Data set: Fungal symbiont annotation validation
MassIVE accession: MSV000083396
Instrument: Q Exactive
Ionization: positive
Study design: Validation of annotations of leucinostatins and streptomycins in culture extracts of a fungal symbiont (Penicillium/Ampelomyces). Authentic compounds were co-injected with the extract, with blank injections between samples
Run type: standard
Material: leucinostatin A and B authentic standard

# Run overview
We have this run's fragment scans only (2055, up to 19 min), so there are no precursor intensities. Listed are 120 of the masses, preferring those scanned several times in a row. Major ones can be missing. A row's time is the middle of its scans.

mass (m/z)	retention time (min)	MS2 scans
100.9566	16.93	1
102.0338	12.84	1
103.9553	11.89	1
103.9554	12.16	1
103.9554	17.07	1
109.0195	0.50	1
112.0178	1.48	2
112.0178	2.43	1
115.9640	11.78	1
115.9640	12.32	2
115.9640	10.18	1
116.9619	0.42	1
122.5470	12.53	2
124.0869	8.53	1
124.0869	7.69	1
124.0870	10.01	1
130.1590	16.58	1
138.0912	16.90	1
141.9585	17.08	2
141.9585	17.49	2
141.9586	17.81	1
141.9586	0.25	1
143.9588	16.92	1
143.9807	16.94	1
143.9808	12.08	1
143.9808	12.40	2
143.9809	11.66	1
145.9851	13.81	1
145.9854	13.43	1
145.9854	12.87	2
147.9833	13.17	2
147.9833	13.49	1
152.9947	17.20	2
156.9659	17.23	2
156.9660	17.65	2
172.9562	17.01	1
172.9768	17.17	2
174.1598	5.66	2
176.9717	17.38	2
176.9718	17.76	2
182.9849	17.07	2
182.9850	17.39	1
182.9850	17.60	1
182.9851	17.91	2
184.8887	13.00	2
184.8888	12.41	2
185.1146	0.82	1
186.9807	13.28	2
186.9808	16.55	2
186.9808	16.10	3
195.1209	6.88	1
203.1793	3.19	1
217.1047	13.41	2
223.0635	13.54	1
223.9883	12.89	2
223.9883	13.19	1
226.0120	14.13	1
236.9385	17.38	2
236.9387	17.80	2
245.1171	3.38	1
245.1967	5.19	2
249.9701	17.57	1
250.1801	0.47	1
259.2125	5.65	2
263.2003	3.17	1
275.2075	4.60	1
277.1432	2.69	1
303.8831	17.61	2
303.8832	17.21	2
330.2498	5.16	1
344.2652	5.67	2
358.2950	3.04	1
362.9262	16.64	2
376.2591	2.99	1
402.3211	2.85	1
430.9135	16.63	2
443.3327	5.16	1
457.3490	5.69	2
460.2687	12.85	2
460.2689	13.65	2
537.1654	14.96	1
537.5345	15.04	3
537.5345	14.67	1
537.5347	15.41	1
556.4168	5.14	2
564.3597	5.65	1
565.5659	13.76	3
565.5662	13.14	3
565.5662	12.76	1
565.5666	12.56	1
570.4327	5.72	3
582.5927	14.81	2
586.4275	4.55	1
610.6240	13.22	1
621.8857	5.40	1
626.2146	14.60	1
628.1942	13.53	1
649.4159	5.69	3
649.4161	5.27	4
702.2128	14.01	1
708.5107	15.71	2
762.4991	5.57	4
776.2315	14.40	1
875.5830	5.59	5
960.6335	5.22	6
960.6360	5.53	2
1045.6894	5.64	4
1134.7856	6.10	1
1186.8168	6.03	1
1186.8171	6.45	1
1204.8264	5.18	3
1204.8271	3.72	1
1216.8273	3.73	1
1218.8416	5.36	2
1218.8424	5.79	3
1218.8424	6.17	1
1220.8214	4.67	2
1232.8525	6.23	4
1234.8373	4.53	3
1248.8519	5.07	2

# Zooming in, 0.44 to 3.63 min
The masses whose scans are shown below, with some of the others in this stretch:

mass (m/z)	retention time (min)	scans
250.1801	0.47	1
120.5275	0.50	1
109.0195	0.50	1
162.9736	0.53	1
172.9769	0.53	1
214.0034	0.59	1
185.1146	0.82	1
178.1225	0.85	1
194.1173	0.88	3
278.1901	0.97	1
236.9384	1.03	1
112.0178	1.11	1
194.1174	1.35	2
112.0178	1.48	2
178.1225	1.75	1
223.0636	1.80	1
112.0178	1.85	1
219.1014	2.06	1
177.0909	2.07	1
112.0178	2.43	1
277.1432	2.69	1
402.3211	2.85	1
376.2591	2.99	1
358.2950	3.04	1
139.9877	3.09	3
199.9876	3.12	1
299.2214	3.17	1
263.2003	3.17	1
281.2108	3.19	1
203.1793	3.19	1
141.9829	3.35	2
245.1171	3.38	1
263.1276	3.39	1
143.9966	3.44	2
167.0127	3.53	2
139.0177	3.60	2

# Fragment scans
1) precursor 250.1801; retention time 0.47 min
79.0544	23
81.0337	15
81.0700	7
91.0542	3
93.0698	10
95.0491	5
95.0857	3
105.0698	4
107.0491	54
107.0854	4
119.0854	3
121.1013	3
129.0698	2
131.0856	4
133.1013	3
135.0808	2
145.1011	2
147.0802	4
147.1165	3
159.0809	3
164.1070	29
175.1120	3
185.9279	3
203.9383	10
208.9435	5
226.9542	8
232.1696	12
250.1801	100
C15H24NO2+; most likely C15H23NO2 as [M+H]+. No structure assigned. Estimated probability 0.93.
Possible structures for C15H23NO2 [M+H]+ (probability): 0.30 CC(=CCC1NC(c2ccoc2)CCC1C)CO; 0.70 not listed
Annotated peaks: 250.1801 C15H24NO2+ (precursor); 232.1696 C15H22NO+ (H2O lost); 175.1120 C12H15O+ (C3H9NO lost); 164.1070 C10H14NO+ (C5H10O lost); 147.1165 C11H15+ (C4H9NO2 lost); 147.0802 C10H11O+ (C5H13NO lost); 145.1011 C11H13+ (C4H11NO2 lost); 133.1013 C10H13+ (C5H11NO2 lost); 131.0856 C10H11+ (C5H13NO2 lost); 129.0698 C10H9+; 121.1013 C9H13+ (C6H11NO2 lost); 119.0854 C9H11+ (C6H13NO2 lost); 107.0854 C8H11+ (C7H13NO2 lost); 107.0491 C7H7O+ (C8H17NO lost); 105.0698 C8H9+ (C7H15NO2 lost); 95.0857 C7H11+ (C8H13NO2 lost); 95.0491 C6H7O+ (C9H17NO lost); 93.0698 C7H9+ (C8H15NO2 lost); 91.0542 C7H7+ (C8H17NO2 lost); 81.0700 C6H9+ (C9H15NO2 lost); 81.0337 C5H5O+ (C10H19NO lost); 79.0544 C6H7+ (C9H17NO2 lost)

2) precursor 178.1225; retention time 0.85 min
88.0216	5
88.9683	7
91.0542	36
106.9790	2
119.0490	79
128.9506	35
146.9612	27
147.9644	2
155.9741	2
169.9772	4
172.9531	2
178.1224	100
Ion formula C11H16NO+; adduct and structure open. Estimated probability 1.00.
Annotated peaks: 178.1224 C11H16NO+ (precursor); 119.0490 C8H7O+ (C3H9N lost); 91.0542 C7H7+ (C4H9NO lost)

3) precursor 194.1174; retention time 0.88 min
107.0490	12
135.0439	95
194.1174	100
Ion formula C11H16NO2+; adduct and structure open. Estimated probability 0.99.
Annotated peaks: 194.1174 C11H16NO2+ (precursor); 135.0439 C8H7O2+ (C3H9N lost); 107.0490 C7H7O+ (C4H9NO lost)

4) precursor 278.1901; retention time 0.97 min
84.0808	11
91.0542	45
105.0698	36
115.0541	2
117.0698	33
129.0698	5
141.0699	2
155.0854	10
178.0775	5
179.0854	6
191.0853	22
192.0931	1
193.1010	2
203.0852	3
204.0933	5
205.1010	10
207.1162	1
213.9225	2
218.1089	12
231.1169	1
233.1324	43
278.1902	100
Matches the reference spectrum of Amitriptyline. Formula C20H23N, ion [M+H]+, structure CN(C)CCC=C1c2ccccc2CCc2ccccc21. Belongs to Benzenoids > Dibenzocycloheptenes.
Annotated peaks: 278.1902 C20H24N+ (precursor); 233.1324 C18H17+ (C2H7N lost); 218.1089 C17H14+•; 207.1162 C16H15+ from *C=C1c2ccccc2CCc2ccccc21; 205.1010 C16H13+ from *C=C1c2ccccc2CCc2ccccc21; 204.0933 C16H12+•; 193.1010 C15H13+ (C5H11N lost); 191.0853 C15H11+ (C5H13N lost); 179.0854 C14H11+ (C6H13N lost); 178.0775 C14H10+•; 155.0854 C12H11+ (C8H13N lost); 141.0699 C11H9+ (C9H15N lost); 129.0698 C10H9+ (C10H15N lost); 117.0698 C9H9+ (C11H15N lost); 115.0541 C9H7+ (C11H17N lost); 105.0698 C8H9+ (C12H15N lost); 91.0542 C7H7+ benzyl/tropylium; 84.0808 C5H10N+ (C15H14 lost)

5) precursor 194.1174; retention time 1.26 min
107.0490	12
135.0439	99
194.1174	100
Ion formula C11H16NO2+; adduct and structure open. Estimated probability 0.99.
Annotated peaks: 194.1174 C11H16NO2+ (precursor); 135.0439 C8H7O2+ (C3H9N lost); 107.0490 C7H7O+ (C4H9NO lost)

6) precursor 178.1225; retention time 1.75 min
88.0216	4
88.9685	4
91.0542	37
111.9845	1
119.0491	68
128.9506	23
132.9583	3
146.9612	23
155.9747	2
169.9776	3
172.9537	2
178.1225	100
Ion formula C11H16NO+; adduct and structure open. Estimated probability 1.00.
Annotated peaks: 178.1225 C11H16NO+ (precursor); 119.0491 C8H7O+ (C3H9N lost); 91.0542 C7H7+ (C4H9NO lost)

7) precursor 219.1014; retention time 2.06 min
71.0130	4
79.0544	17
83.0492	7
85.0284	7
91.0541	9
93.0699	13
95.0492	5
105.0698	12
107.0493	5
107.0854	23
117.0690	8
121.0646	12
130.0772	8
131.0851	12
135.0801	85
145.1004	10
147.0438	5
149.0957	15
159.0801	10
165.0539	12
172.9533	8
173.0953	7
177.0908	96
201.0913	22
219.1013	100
Ion formula C13H15O3+; adduct and structure open. Estimated probability 1.00.
Annotated peaks: 219.1013 C13H15O3+ (precursor); 201.0913 C13H13O2+ (H2O lost); 177.0908 C11H13O2+ (C2H2O lost); 173.0953 C12H13O+ (CH2O2 lost); 165.0539 C9H9O3+ (C4H6 lost); 159.0801 C11H11O+ (C2H4O2 lost); 149.0957 C10H13O+ (C3H2O2 lost); 147.0438 C9H7O2+ (C4H8O lost); 145.1004 C11H13+ (C2H2O3 lost); 135.0801 C9H11O+ (C4H4O2 lost); 131.0851 C10H11+ (C3H4O3 lost); 121.0646 C8H9O+ (C5H6O2 lost); 117.0690 C9H9+ (C4H6O3 lost); 107.0854 C8H11+ (C5H4O3 lost); 107.0493 C7H7O+ (C6H8O2 lost); 105.0698 C8H9+ (C5H6O3 lost); 95.0492 C6H7O+ (C7H8O2 lost); 93.0699 C7H9+ (C6H6O3 lost); 91.0541 C7H7+ (C6H8O3 lost); 85.0284 C4H5O2+ (C9H10O lost); 83.0492 C5H7O+ (C8H8O2 lost); 79.0544 C6H7+ (C7H8O3 lost); 71.0130 C3H3O2+ (C10H12O lost)

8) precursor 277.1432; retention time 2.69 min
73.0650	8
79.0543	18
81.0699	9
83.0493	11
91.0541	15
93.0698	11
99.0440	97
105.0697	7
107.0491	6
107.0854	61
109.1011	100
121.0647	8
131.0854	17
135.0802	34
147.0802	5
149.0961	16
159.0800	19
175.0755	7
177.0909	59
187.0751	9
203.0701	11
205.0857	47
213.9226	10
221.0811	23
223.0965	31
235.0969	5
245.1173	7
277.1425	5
Ion formula C16H21O4+; adduct and structure open. Estimated probability 1.00.
Annotated peaks: 277.1425 C16H21O4+ (precursor); 245.1173 C15H17O3+ (CH4O lost); 235.0969 C13H15O4+ (C3H6 lost); 223.0965 C12H15O4+ (C4H6 lost); 221.0811 C12H13O4+ (C4H8 lost); 205.0857 C12H13O3+ (C4H8O lost); 203.0701 C12H11O3+ (C4H10O lost); 187.0751 C12H11O2+ (C4H10O2 lost); 177.0909 C11H13O2+ (C5H8O2 lost); 175.0755 C11H11O2+ (C5H10O2 lost); 159.0800 C11H11O+ (C5H10O3 lost); 149.0961 C10H13O+ (C6H8O3 lost); 147.0802 C10H11O+ (C6H10O3 lost); 135.0802 C9H11O+ (C7H10O3 lost); 131.0854 C10H11+ (C6H10O4 lost); 121.0647 C8H9O+ (C8H12O3 lost); 109.1011 C8H13+ (C8H8O4 lost); 107.0854 C8H11+ (C8H10O4 lost); 107.0491 C7H7O+ (C9H14O3 lost); 105.0697 C8H9+ (C8H12O4 lost); 99.0440 C5H7O2+ (C11H14O2 lost); 93.0698 C7H9+ (C9H12O4 lost); 91.0541 C7H7+ (C9H14O4 lost); 83.0493 C5H7O+ (C11H14O3 lost); 81.0699 C6H9+ (C10H12O4 lost); 79.0543 C6H7+ (C10H14O4 lost); 73.0650 C4H9O+

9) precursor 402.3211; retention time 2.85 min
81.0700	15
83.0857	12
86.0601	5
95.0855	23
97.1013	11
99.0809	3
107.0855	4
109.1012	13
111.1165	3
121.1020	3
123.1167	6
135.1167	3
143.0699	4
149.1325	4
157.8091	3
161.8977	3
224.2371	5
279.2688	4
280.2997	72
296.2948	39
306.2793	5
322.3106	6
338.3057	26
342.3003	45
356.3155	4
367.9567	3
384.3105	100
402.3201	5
C22H44NO5+; most likely C22H43NO5 as [M+H]+. No structure assigned. Estimated probability 0.94.
Annotated peaks: 402.3201 C22H44NO5+ (precursor); 384.3105 C22H42NO4+ (H2O lost); 356.3155 C21H42NO3+ (CH2O2 lost); 342.3003 C20H40NO3+ (C2H4O2 lost); 338.3057 C21H40NO2+ (CH2O2 + H2O lost); 322.3106 C21H40NO+ (CH4O4 lost); 306.2793 C20H36NO+; 296.2948 C19H38NO+ (C3H6O4 lost); 280.2997 C19H38N+ (C3H6O5 lost); 279.2688 C19H35O+ (C3H9NO4 lost); 224.2371 C15H30N+ (C7H14O5 lost); 123.1167 C9H15+; 109.1012 C8H13+; 107.0855 C8H11+; 97.1013 C7H13+; 95.0855 C7H11+; 86.0601 C4H8NO+; 83.0857 C6H11+; 81.0700 C6H9+

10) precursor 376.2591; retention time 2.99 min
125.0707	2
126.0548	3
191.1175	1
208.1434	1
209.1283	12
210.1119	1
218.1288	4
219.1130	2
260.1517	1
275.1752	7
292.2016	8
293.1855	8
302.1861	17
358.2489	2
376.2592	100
[M+H]+ of C21H33N3O3; a weak lead is CC(C)(C)C(=O)Nc1cc(NC(=O)C(C)(C)C)cc(NC(=O)C(C)(C)C)c1 or something close to it. Estimated probability 0.52. Class: Benzene and substituted derivatives.
Possible structures for C21H33N3O3 [M+H]+ (probability): 0.41 CC(C)(C)C(=O)Nc1cc(NC(=O)C(C)(C)C)cc(NC(=O)C(C)(C)C)c1; 0.59 not listed
Annotated peaks: 376.2592 C21H34N3O3+ (precursor); 358.2489 C21H32N3O2+ (H2O lost); 302.1861 C17H24N3O2+ (C4H10O lost); 293.1855 C16H25N2O3+ (C5H9N lost); 292.2016 C16H26N3O2+ (C5H8O lost); 275.1752 C16H23N2O2+ (C5H11NO lost); 219.1130 C12H15N2O2+ (C9H19NO lost); 218.1288 C12H16N3O+ (C9H18O2 lost); 210.1119 C11H16NO3+ (C10H18N2 lost); 209.1283 C11H17N2O2+ (C10H17NO lost); 208.1434 C11H18N3O+ (C10H16O2 lost); 126.0548 C6H8NO2+; 125.0707 C6H9N2O+

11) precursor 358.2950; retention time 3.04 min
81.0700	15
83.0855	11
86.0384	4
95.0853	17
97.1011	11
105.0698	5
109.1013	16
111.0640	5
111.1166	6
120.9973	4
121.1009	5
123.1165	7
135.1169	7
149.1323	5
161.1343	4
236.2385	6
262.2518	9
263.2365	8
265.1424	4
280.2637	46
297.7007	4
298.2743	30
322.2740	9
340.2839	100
Ion formula C20H40NO4+; adduct and structure open. Estimated probability 0.99.
Annotated peaks: 340.2839 C20H38NO3+ (H2O lost); 322.2740 C20H36NO2+ (2 H2O lost); 298.2743 C18H36NO2+ (C2H4O2 lost); 280.2637 C18H34NO+ (C2H6O3 lost); 263.2365 C18H31O+; 149.1323 C11H17+; 135.1169 C10H15+; 123.1165 C9H15+; 121.1009 C9H13+; 111.1166 C8H15+; 109.1013 C8H13+; 105.0698 C8H9+; 97.1011 C7H13+; 95.0853 C7H11+; 83.0855 C6H11+; 81.0700 C6H9+

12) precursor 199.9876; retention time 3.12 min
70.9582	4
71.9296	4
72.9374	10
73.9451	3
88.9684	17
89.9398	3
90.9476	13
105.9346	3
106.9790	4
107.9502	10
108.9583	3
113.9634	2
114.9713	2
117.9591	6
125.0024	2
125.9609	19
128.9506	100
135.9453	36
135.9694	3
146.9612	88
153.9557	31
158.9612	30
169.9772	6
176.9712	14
Reads as inorganic or metal-containing ion. Estimated probability 0.80.

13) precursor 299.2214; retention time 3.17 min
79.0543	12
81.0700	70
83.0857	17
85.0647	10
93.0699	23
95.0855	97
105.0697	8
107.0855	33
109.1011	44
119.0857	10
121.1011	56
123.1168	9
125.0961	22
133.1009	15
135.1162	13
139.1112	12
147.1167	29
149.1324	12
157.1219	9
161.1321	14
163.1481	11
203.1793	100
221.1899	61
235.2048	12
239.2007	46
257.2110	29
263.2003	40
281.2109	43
Ion formula C17H31O4+; adduct and structure open. Estimated probability 1.00.
Annotated peaks: 281.2109 C17H29O3+ (H2O lost); 263.2003 C17H27O2+ (2 H2O lost); 257.2110 C15H29O3+ (C2H2O lost); 239.2007 C15H27O2+ (C2H4O2 lost); 235.2048 C16H27O+ (CH2O2 + H2O lost); 221.1899 C15H25O+ (C2H6O3 lost); 203.1793 C15H23+; 163.1481 C12H19+ (C5H12O4 lost); 161.1321 C12H17+; 157.1219 C9H17O2+ (C8H14O2 lost); 149.1324 C11H17+ (C6H14O4 lost); 147.1167 C11H15+; 139.1112 C9H15O+ (C8H16O3 lost); 135.1162 C10H15+ (C7H16O4 lost); 133.1009 C10H13+; 125.0961 C8H13O+ (C9H18O3 lost); 123.1168 C9H15+ (C8H16O4 lost); 121.1011 C9H13+ (C8H18O4 lost); 119.0857 C9H11+; 109.1011 C8H13+ (C9H18O4 lost); 107.0855 C8H11+ (C9H20O4 lost); 105.0697 C8H9+; 95.0855 C7H11+; 93.0699 C7H9+; 85.0647 C5H9O+; 83.0857 C6H11+; 81.0700 C6H9+; 79.0543 C6H7+

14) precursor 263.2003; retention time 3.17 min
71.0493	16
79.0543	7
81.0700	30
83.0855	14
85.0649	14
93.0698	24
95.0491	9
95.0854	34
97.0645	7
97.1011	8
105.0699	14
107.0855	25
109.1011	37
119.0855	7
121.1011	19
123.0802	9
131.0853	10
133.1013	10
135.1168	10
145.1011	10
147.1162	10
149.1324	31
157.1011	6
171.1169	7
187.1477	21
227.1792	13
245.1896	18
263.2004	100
Ion formula C17H27O2+; adduct and structure open. Estimated probability 1.00.
Annotated peaks: 263.2004 C17H27O2+ (precursor); 245.1896 C17H25O+ (H2O lost); 227.1792 C17H23+ (2 H2O lost); 187.1477 C14H19+ (C3H8O2 lost); 149.1324 C11H17+ (C6H10O2 lost); 147.1162 C11H15+ (C6H12O2 lost); 145.1011 C11H13+ (C6H14O2 lost); 135.1168 C10H15+ (C7H12O2 lost); 133.1013 C10H13+ (C7H14O2 lost); 131.0853 C10H11+ (C7H16O2 lost); 123.0802 C8H11O+ (C9H16O lost); 121.1011 C9H13+ (C8H14O2 lost); 119.0855 C9H11+ (C8H16O2 lost); 109.1011 C8H13+ (C9H14O2 lost); 107.0855 C8H11+ (C9H16O2 lost); 105.0699 C8H9+ (C9H18O2 lost); 97.1011 C7H13+ (C10H14O2 lost); 97.0645 C6H9O+ (C11H18O lost); 95.0854 C7H11+ (C10H16O2 lost); 95.0491 C6H7O+ (C11H20O lost); 93.0698 C7H9+ (C10H18O2 lost); 85.0649 C5H9O+ (C12H18O lost); 83.0855 C6H11+ (C11H16O2 lost); 81.0700 C6H9+ (C11H18O2 lost); 79.0543 C6H7+ (C11H20O2 lost); 71.0493 C4H7O+ (C13H20O lost)

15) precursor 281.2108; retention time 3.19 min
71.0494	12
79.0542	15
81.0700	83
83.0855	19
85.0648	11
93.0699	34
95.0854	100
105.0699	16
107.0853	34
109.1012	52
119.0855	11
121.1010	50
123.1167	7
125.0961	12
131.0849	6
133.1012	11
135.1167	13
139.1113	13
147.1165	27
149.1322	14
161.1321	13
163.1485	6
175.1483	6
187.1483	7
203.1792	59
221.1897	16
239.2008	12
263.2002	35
Ion formula C17H29O3+; adduct and structure open. Estimated probability 1.00.
Annotated peaks: 263.2002 C17H27O2+ (H2O lost); 239.2008 C15H27O2+ (C2H2O lost); 221.1897 C15H25O+ (C2H4O2 lost); 203.1792 C15H23+ (C2H6O3 lost); 187.1483 C14H19+; 175.1483 C13H19+ (C4H10O3 lost); 163.1485 C12H19+ (C5H10O3 lost); 161.1321 C12H17+ (C5H12O3 lost); 149.1322 C11H17+ (C6H12O3 lost); 147.1165 C11H15+ (C6H14O3 lost); 139.1113 C9H15O+ (C8H14O2 lost); 135.1167 C10H15+ (C7H14O3 lost); 133.1012 C10H13+ (C7H16O3 lost); 131.0849 C10H11+; 125.0961 C8H13O+ (C9H16O2 lost); 123.1167 C9H15+ (C8H14O3 lost); 121.1010 C9H13+ (C8H16O3 lost); 119.0855 C9H11+ (C8H18O3 lost); 109.1012 C8H13+ (C9H16O3 lost); 107.0853 C8H11+ (C9H18O3 lost); 105.0699 C8H9+ (C9H20O3 lost); 95.0854 C7H11+ (C10H18O3 lost); 93.0699 C7H9+ (C10H20O3 lost); 85.0648 C5H9O+ (C12H20O2 lost); 83.0855 C6H11+ (C11H18O3 lost); 81.0700 C6H9+; 79.0542 C6H7+; 71.0494 C4H7O+

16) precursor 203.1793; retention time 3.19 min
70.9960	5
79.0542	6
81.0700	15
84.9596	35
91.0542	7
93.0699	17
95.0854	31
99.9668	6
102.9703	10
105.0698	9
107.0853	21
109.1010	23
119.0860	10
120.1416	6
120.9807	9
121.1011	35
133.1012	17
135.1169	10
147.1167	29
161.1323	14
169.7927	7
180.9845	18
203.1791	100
Ion formula C15H23+; adduct and structure open. Estimated probability 1.00.
Annotated peaks: 203.1791 C15H23+ (precursor); 161.1323 C12H17+ (C3H6 lost); 147.1167 C11H15+ (C4H8 lost); 135.1169 C10H15+ (C5H8 lost); 133.1012 C10H13+ (C5H10 lost); 121.1011 C9H13+ (C6H10 lost); 119.0860 C9H11+ (C6H12 lost); 109.1010 C8H13+ (C7H10 lost); 107.0853 C8H11+ (C7H12 lost); 105.0698 C8H9+ (C7H14 lost); 95.0854 C7H11+ (C8H12 lost); 93.0699 C7H9+ (C8H14 lost); 91.0542 C7H7+ (C8H16 lost); 81.0700 C6H9+ (C9H14 lost); 79.0542 C6H7+ (C9H16 lost)

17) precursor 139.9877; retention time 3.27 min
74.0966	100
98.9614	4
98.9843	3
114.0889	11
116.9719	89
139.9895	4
Reads as inorganic or metal-containing ion. This scan alone may not settle the call. Estimated probability 0.78.

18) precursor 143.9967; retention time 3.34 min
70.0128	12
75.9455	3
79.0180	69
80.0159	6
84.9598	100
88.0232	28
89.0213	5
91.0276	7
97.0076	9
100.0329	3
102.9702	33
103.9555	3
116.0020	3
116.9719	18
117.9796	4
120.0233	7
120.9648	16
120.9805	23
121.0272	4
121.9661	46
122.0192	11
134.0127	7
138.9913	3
Reads as inorganic or metal-containing ion. This scan alone may not settle the call. Estimated probability 0.78.

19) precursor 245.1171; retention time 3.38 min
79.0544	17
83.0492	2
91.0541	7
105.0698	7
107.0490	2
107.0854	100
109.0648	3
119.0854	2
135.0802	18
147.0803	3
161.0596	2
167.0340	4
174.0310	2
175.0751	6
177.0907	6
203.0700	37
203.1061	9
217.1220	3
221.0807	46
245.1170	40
C15H17O3+; most likely C15H16O3 as [M+H]+. No structure assigned. Estimated probability 0.81.
Annotated peaks: 245.1170 C15H17O3+ (precursor); 203.1061 C13H15O2+ (C2H2O lost); 203.0700 C12H11O3+ (C3H6 lost); 177.0907 C11H13O2+ (C4H4O lost); 175.0751 C11H11O2+ (C4H6O lost); 135.0802 C9H11O+ (C6H6O2 lost); 107.0854 C8H11+ (C7H6O3 lost); 105.0698 C8H9+ (C7H8O3 lost); 91.0541 C7H7+ (C8H10O3 lost); 79.0544 C6H7+ (C9H10O3 lost)

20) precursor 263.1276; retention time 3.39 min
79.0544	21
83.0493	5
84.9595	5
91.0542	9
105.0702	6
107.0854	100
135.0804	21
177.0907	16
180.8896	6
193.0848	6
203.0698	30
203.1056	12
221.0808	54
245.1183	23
Ion formula C15H19O4+; adduct and structure open. Estimated probability 1.00.
Annotated peaks: 221.0808 C12H13O4+ (C3H6 lost); 203.1056 C13H15O2+ (C2H4O2 lost); 203.0698 C12H11O3+ (C3H8O lost); 177.0907 C11H13O2+ (C4H6O2 lost); 135.0804 C9H11O+ (C6H8O3 lost); 107.0854 C8H11+ (C7H8O4 lost); 105.0702 C8H9+ (C7H10O4 lost); 91.0542 C7H7+ (C8H12O4 lost); 83.0493 C5H7O+ (C10H12O3 lost); 79.0544 C6H7+ (C9H12O4 lost)

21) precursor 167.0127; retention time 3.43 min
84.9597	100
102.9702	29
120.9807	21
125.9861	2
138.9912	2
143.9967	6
Reads as inorganic or metal-containing ion. Estimated probability 0.80.

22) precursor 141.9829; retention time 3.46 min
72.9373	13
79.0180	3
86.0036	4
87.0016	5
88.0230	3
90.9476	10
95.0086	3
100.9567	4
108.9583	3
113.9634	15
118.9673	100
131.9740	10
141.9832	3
Reads as inorganic or metal-containing ion. Estimated probability 0.80.

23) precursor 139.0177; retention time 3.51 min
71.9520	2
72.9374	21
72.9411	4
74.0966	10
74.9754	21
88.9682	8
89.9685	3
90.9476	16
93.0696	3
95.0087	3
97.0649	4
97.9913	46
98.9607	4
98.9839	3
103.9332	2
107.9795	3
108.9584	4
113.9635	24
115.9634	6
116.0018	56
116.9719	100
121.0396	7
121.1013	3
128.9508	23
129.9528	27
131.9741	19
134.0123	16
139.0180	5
Reads as inorganic or metal-containing ion. Estimated probability 0.80.

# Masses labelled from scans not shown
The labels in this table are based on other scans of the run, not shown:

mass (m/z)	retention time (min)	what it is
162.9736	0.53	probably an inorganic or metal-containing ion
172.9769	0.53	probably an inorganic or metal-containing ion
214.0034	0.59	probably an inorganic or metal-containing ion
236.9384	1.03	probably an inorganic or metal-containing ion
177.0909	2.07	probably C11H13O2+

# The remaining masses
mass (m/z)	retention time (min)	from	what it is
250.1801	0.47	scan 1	probably C15H23NO2 [M+H]+
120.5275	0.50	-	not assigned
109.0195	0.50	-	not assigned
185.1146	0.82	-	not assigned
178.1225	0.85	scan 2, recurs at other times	C11H16NO+ (perhaps background, or a peak's tail)
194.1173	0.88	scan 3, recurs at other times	C11H16NO2+ (perhaps background, or a peak's tail)
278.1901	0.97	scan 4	putatively Amitriptyline, C20H23N [M+H]+
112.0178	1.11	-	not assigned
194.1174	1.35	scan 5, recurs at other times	C11H16NO2+ (perhaps background, or a peak's tail)
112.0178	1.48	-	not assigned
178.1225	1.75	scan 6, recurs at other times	C11H16NO+ (perhaps background, or a peak's tail)
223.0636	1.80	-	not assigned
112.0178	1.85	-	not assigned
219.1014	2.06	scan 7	C13H15O3+
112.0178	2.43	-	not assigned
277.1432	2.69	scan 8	C16H21O4+
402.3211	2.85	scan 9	probably C22H43NO5 [M+H]+
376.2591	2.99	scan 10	tentatively CC(C)(C)C(=O)Nc1cc(NC(=O)C(C)(C)C)cc(NC(=O)C(C)(C)C)c1 or an isomer, C21H33N3O3 [M+H]+, usually a lab contaminant
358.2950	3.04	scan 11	C20H40NO4+
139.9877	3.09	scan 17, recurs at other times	probably an inorganic or metal-containing ion (perhaps background, or a peak's tail)
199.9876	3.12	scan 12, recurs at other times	probably an inorganic or metal-containing ion (perhaps background, or a peak's tail)
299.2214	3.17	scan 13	C17H31O4+
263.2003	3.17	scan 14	C17H27O2+
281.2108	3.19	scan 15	C17H29O3+
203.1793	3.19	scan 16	C15H23+
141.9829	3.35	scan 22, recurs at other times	probably an inorganic or metal-containing ion (perhaps background, or a peak's tail)
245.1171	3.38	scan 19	probably C15H16O3 [M+H]+
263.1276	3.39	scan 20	C15H19O4+
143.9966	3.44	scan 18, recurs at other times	probably an inorganic or metal-containing ion (perhaps background, or a peak's tail)
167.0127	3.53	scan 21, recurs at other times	probably an inorganic or metal-containing ion (perhaps background, or a peak's tail)
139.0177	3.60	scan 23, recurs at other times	probably an inorganic or metal-containing ion (perhaps background, or a peak's tail)